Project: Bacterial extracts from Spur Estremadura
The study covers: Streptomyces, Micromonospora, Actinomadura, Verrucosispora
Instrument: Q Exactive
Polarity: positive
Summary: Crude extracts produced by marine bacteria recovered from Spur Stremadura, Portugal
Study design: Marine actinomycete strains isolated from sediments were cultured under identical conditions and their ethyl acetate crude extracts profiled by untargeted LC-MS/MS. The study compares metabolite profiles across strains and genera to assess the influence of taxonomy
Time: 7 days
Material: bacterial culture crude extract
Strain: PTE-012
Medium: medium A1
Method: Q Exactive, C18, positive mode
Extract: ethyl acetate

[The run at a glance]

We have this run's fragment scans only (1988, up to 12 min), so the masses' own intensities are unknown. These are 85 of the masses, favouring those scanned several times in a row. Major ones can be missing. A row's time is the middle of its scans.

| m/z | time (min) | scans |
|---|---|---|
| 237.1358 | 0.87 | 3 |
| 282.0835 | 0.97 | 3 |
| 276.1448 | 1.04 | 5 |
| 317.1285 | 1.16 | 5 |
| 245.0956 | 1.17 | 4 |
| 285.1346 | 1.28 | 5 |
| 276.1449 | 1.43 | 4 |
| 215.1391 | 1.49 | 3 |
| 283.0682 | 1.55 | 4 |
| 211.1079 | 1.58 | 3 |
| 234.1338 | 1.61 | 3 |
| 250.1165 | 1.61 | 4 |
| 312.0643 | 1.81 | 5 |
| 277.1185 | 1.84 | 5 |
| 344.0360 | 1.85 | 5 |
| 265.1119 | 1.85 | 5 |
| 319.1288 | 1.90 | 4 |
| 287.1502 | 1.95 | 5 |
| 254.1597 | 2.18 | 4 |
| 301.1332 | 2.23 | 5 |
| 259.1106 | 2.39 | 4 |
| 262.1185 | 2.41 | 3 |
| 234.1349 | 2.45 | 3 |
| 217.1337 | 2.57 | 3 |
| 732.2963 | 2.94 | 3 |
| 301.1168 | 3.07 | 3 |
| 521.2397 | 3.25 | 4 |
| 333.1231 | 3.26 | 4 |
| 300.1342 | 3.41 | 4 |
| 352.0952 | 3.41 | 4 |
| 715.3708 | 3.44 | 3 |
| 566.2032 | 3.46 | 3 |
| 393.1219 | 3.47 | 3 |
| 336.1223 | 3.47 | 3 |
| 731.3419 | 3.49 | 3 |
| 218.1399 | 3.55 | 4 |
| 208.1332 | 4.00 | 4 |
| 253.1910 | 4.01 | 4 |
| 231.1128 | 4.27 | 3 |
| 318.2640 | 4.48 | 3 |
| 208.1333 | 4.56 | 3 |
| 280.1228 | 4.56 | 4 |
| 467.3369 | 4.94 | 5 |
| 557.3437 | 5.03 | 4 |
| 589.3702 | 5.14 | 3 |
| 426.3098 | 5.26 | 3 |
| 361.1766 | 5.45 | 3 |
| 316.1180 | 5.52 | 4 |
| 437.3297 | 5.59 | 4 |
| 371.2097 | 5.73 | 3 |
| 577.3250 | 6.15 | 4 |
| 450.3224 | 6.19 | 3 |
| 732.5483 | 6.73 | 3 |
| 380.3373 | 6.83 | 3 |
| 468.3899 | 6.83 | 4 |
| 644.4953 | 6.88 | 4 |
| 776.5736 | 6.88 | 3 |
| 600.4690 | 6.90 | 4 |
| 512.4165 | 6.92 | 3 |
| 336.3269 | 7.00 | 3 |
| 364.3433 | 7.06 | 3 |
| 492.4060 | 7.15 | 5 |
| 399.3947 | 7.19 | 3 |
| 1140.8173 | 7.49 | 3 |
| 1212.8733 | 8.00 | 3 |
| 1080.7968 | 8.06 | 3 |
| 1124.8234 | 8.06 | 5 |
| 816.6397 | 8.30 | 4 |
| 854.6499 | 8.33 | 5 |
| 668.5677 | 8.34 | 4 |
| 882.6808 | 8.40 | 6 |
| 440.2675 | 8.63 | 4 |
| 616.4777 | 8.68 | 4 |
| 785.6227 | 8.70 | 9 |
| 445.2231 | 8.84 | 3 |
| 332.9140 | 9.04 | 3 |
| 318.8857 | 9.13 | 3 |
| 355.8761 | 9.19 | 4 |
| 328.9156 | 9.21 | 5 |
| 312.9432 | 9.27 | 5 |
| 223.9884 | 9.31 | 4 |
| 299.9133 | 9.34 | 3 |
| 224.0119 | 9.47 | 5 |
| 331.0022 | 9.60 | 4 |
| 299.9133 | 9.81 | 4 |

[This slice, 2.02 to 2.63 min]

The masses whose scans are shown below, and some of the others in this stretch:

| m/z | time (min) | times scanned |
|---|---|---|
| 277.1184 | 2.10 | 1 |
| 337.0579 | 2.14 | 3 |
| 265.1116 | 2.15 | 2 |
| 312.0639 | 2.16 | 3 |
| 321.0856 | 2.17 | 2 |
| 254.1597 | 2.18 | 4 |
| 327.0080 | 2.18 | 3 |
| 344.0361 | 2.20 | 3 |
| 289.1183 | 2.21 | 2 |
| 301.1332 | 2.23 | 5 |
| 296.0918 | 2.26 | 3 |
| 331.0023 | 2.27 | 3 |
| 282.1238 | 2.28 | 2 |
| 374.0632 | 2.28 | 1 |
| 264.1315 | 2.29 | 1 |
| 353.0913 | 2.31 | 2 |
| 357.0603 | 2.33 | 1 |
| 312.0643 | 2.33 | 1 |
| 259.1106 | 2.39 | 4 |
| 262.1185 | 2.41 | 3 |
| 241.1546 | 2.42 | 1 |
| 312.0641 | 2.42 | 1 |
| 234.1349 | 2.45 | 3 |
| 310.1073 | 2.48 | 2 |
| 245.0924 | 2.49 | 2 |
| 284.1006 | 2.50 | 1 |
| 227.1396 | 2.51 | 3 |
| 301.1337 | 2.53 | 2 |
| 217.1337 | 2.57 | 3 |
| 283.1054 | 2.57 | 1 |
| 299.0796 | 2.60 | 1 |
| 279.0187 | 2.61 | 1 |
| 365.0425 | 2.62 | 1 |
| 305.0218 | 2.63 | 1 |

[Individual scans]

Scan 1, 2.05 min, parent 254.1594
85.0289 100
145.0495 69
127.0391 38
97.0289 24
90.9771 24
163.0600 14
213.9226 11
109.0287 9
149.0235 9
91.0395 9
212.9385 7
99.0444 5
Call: C10H24NO6+; most likely C10H20O6 as [M+NH4]+. No structure assigned. Confidence 0.96.
Structure candidates for C10H20O6 [M+NH4]+, most likely first: Butyl-a-glucopyranoside, CCCCOC1OC(CO)C(O)C(O)C1O, p=15%; 2-butan-2-yloxy-6-(hydroxymethyl)oxane-3,4,5-triol, CCC(C)OC1OC(CO)C(O)C(O)C1O, p=9%; 2-(hydroxymethyl)-6-(2-methylpropoxy)oxane-3,4,5-triol, CC(C)COC1OC(CO)C(O)C(O)C1O, p=7%; n-butyl-beta-d-fructopyranoside, CCCCOC1(CO)OCC(O)C(O)C1O, p=3%; something else, p=66%
Annotated peaks: 85.0289 = C4H5O2+; 91.0395 = C3H7O3+; 97.0289 = C5H5O2+; 99.0444 = C5H7O2+; 109.0287 = C6H5O2+; 127.0391 = C6H7O3+

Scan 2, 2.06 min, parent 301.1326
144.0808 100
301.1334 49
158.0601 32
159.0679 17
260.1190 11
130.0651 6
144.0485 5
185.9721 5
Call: C20H17N2O+; most likely C20H16N2O as [M+H]+. No structure assigned. Confidence 0.75.
Structure candidates for C20H16N2O [M+H]+, most likely first: OC(Cc1ccnc2ccccc12)c1ccnc2ccccc12 (in silico), p=10%; something else, p=90%
Annotated peaks: 130.0651 = C9H8N+; 144.0808 = C10H10N+; 158.0601 = C10H8NO+; 159.0679 = C10H9NO+•; 260.1190 = C19H16O+•; 301.1334 = C20H17N2O+ precursor

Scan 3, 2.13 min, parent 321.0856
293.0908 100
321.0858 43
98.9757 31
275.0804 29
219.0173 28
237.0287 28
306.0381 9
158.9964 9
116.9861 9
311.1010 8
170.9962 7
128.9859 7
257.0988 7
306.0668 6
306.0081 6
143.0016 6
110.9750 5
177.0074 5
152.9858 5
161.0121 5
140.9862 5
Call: Likely metal adduct ion. Confidence 0.86.

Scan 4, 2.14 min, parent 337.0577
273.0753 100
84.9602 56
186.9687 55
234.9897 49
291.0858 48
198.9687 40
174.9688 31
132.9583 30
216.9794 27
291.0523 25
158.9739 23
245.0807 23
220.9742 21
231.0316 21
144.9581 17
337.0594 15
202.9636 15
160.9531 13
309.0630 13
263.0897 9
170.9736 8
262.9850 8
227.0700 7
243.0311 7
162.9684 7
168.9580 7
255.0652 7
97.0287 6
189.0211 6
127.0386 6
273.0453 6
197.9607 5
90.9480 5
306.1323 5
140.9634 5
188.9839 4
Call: Precursor loses CO to 309.0630, CH2O2 to 291.0523. By mass alone: 97.0287 C5H5O2+. Formula: undetermined. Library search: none.

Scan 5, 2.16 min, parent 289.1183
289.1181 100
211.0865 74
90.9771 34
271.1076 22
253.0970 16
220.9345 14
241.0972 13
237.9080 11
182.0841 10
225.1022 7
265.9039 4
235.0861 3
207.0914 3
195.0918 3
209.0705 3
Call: C15H17N2O4+; most likely C15H16N2O4 as [M+H]+. No structure assigned. Confidence 0.98.
Structure candidates for C15H16N2O4 [M+H]+, most likely first: OCC(O)C(O)C(O)c1nccc2c1[nH]c1ccccc12 (in silico), p=11%; something else, p=89%
Annotated peaks: 182.0841 = C12H10N2+•; 195.0918 = C13H11N2+; 207.0914 = C14H11N2+; 209.0705 = C13H9N2O+; 211.0865 = C13H11N2O+; 225.1022 = C14H13N2O+; 235.0861 = C15H11N2O+; 241.0972 = C14H13N2O2+; 253.0970 = C15H13N2O2+; 271.1076 = C15H15N2O3+; 289.1181 = C15H17N2O4+ precursor

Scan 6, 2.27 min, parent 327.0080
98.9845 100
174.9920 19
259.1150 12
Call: Tentative composition C9H19Cl3O4P+.

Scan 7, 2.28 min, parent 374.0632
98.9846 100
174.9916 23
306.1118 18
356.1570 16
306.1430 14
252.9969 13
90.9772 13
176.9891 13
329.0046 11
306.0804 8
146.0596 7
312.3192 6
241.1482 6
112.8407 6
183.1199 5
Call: Precursor loses C2H7N to 329.0046. Formula candidates: C14H17NO9P+ 0.60. The first would be C14H16NO9P as [M+H]+. Assuming C14H17NO9P+: fragments: 329.0046 C12H10O9P+, 146.0596 C9H8NO+, 98.9846 H4O4P+. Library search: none.

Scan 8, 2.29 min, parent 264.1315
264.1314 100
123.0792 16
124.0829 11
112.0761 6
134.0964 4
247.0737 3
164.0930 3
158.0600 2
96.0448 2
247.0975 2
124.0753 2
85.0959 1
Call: [M+Na]+ of C11H19N3O3; a weak lead is CC(C)CC1NC(=O)C(CCC(N)=O)NC1=O or something close to it. Confidence 0.56. Class: Carboxylic acids and derivatives. This ion alone may not settle the call.
Annotated peaks: 96.0448 = C5H6NO+; 112.0761 = C6H10NO+; 123.0792 = C6H9N3+•; 124.0753 = C7H10NO+; 134.0964 = C9H12N+; 158.0600 = C10H8NO+; 264.1314 = C11H19N3NaO3+ precursor

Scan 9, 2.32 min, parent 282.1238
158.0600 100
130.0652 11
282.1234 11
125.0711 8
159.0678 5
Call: C16H16N3O2+; most likely C16H15N3O2 as [M+H]+. No structure assigned. Confidence 0.99. Class: Quinolines and derivatives.
Annotated peaks: 125.0711 = C6H9N2O+; 130.0652 = C9H8N+; 158.0600 = C10H8NO+; 282.1234 = C16H16N3O2+ precursor

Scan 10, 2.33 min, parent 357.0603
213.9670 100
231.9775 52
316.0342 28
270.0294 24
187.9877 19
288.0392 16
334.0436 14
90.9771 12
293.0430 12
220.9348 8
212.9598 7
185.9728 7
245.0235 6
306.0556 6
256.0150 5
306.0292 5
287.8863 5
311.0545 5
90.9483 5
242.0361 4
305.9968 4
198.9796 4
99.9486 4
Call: Likely inorganic or metal-containing ion. Confidence 0.80.

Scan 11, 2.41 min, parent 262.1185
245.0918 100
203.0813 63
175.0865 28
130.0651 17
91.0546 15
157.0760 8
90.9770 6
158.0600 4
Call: Ion formula C13H16N3O3+; adduct and structure open. Confidence 1.00.
Annotated peaks: 91.0546 = C7H7+; 130.0651 = C9H8N+; 157.0760 = C10H9N2+; 158.0600 = C10H8NO+; 175.0865 = C10H11N2O+; 203.0813 = C11H11N2O2+; 245.0918 = C13H13N2O3+

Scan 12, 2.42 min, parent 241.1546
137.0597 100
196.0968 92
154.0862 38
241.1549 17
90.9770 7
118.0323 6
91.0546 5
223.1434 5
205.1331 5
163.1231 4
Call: C12H21N2O3+; most likely C12H17NO3 as [M+NH4]+. No structure assigned. Confidence 0.87. Class: Phenols.
Structure candidates for C12H17NO3 [M+NH4]+, most likely first: N-[2-(3,4-dihydroxyphenyl)ethyl]butanamide, CCCC(=O)NCCc1ccc(O)c(O)c1 (in silico), p=21%; something else, p=79%
Annotated peaks: 91.0546 = C7H7+; 137.0597 = C8H9O2+; 154.0862 = C8H12NO2+; 163.1231 = C10H15N2+; 196.0968 = C10H14NO3+; 205.1331 = C12H17N2O+; 223.1434 = C12H19N2O2+; 241.1549 = C12H21N2O3+ precursor

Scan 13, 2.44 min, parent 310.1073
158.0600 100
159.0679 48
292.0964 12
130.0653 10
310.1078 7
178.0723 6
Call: C18H16NO4+; most likely C18H15NO4 as [M+H]+. No structure assigned. Confidence 0.94.
Annotated peaks: 130.0653 = C9H8N+; 158.0600 = C10H8NO+; 159.0679 = C10H9NO+•; 292.0964 = C18H14NO3+; 310.1078 = C18H16NO4+ precursor

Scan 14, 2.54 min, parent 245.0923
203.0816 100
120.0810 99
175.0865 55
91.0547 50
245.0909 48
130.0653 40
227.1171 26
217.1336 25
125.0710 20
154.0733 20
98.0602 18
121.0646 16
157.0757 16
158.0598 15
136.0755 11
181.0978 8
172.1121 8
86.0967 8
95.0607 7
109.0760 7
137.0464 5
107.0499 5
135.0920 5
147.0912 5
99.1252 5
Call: Tentative composition C13H13N2O3+. Confidence 0.86.
Structure candidates, most likely first: O=C(O)CC1NC(=O)C(Cc2ccccc2)NC1=O as [M+H-H2O]+, p=25%; 1-acetyl-3-benzylidenepiperazine-2,5-dione, CC(=O)N1CC(=O)NC(=Cc2ccccc2)C1=O as [M+H]+, p=4%; something else, p=71%
Annotated peaks: 91.0547 = C7H7+; 95.0607 = C5H7N2+; 98.0602 = C5H8NO+; 107.0499 = C7H7O+; 109.0760 = C6H9N2+; 120.0810 = C8H10N+; 121.0646 = C8H9O+; 125.0710 = C6H9N2O+; 130.0653 = C9H8N+; 136.0755 = C8H10NO+; 147.0912 = C9H11N2+; 154.0733 = C7H10N2O2+•; 157.0757 = C10H9N2+; 158.0598 = C10H8NO+; 175.0865 = C10H11N2O+; 203.0816 = C11H11N2O2+; 245.0909 = C13H13N2O3+ precursor

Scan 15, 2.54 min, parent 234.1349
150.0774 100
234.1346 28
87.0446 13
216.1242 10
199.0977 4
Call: C11H16N5O+; most likely C11H15N5O as [M+H]+. No structure assigned. Confidence 0.98.
Annotated peaks: 150.0774 = C6H8N5+; 199.0977 = C11H11N4+; 216.1242 = C11H14N5+; 234.1346 = C11H16N5O+ precursor

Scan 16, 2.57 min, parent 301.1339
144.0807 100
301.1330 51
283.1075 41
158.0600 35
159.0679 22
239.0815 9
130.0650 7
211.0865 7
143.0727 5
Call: C20H17N2O+; most likely C20H16N2O as [M+H]+. No structure assigned. Confidence 0.74.
Structure candidates for C20H16N2O [M+H]+, most likely first: OC(Cc1ccnc2ccccc12)c1ccnc2ccccc12 (in silico), p=10%; something else, p=90%
Annotated peaks: 130.0650 = C9H8N+; 144.0807 = C10H10N+; 158.0600 = C10H8NO+; 159.0679 = C10H9NO+•; 211.0865 = C13H11N2O+; 301.1330 = C20H17N2O+ precursor

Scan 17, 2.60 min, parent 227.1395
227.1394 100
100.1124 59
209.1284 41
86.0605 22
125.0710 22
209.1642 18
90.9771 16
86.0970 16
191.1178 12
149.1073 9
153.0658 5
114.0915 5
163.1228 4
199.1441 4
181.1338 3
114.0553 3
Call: C11H19N2O3+; most likely C11H18N2O3 as [M+H]+. No structure assigned. Confidence 0.97. Class: Carboxylic acids and derivatives.
Annotated peaks: 86.0605 = C4H8NO+; 86.0970 = C5H12N+; 100.1124 = C6H14N+; 114.0553 = C5H8NO2+; 114.0915 = C6H12NO+; 125.0710 = C6H9N2O+; 149.1073 = C9H13N2+; 153.0658 = C7H9N2O2+; 163.1228 = C10H15N2+; 181.1338 = C10H17N2O+; 191.1178 = C11H15N2O+; 199.1441 = C10H19N2O2+; 209.1284 = C11H17N2O2+; 227.1394 = C11H19N2O3+ precursor

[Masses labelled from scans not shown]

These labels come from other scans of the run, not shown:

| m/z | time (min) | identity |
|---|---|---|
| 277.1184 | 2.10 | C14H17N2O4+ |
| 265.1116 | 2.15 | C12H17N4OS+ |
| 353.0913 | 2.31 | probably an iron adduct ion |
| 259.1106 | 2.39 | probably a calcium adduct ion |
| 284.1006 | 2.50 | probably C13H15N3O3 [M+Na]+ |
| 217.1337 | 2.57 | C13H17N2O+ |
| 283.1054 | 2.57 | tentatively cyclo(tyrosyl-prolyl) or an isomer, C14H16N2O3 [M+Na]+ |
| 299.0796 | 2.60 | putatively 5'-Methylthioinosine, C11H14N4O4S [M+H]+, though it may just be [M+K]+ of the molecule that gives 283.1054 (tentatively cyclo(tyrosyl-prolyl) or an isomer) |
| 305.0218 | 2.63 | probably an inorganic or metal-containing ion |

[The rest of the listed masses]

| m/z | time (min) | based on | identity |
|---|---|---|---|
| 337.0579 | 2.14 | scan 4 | unlabelled |
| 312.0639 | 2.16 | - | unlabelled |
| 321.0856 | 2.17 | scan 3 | probably a metal adduct ion |
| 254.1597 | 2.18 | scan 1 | probably C10H20O6 [M+NH4]+ |
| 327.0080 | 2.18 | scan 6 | tentatively C9H19Cl3O4P+ |
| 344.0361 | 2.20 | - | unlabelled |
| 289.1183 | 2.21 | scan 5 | probably C15H16N2O4 [M+H]+ |
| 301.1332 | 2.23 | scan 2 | probably C20H16N2O [M+H]+ |
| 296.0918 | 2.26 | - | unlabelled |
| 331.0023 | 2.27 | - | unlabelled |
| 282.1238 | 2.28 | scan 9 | probably C16H15N3O2 [M+H]+ |
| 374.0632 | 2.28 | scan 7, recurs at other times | unlabelled (perhaps background, or a peak's tail) |
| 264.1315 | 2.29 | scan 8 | tentatively CC(C)CC1NC(=O)C(CCC(N)=O)NC1=O or an isomer, C11H19N3O3 [M+Na]+ |
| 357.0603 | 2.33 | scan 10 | probably an inorganic or metal-containing ion |
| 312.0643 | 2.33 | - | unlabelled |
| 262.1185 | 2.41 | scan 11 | C13H16N3O3+ |
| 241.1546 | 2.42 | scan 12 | probably C12H17NO3 [M+NH4]+ |
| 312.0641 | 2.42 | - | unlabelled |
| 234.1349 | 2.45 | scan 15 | probably C11H15N5O [M+H]+ |
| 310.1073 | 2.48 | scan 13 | probably C18H15NO4 [M+H]+ |
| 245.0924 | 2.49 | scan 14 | tentatively C13H13N2O3+ |
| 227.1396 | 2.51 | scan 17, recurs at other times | probably C11H18N2O3 [M+H]+ (perhaps background, or a peak's tail) |
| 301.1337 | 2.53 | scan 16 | probably C20H16N2O [M+H]+ |
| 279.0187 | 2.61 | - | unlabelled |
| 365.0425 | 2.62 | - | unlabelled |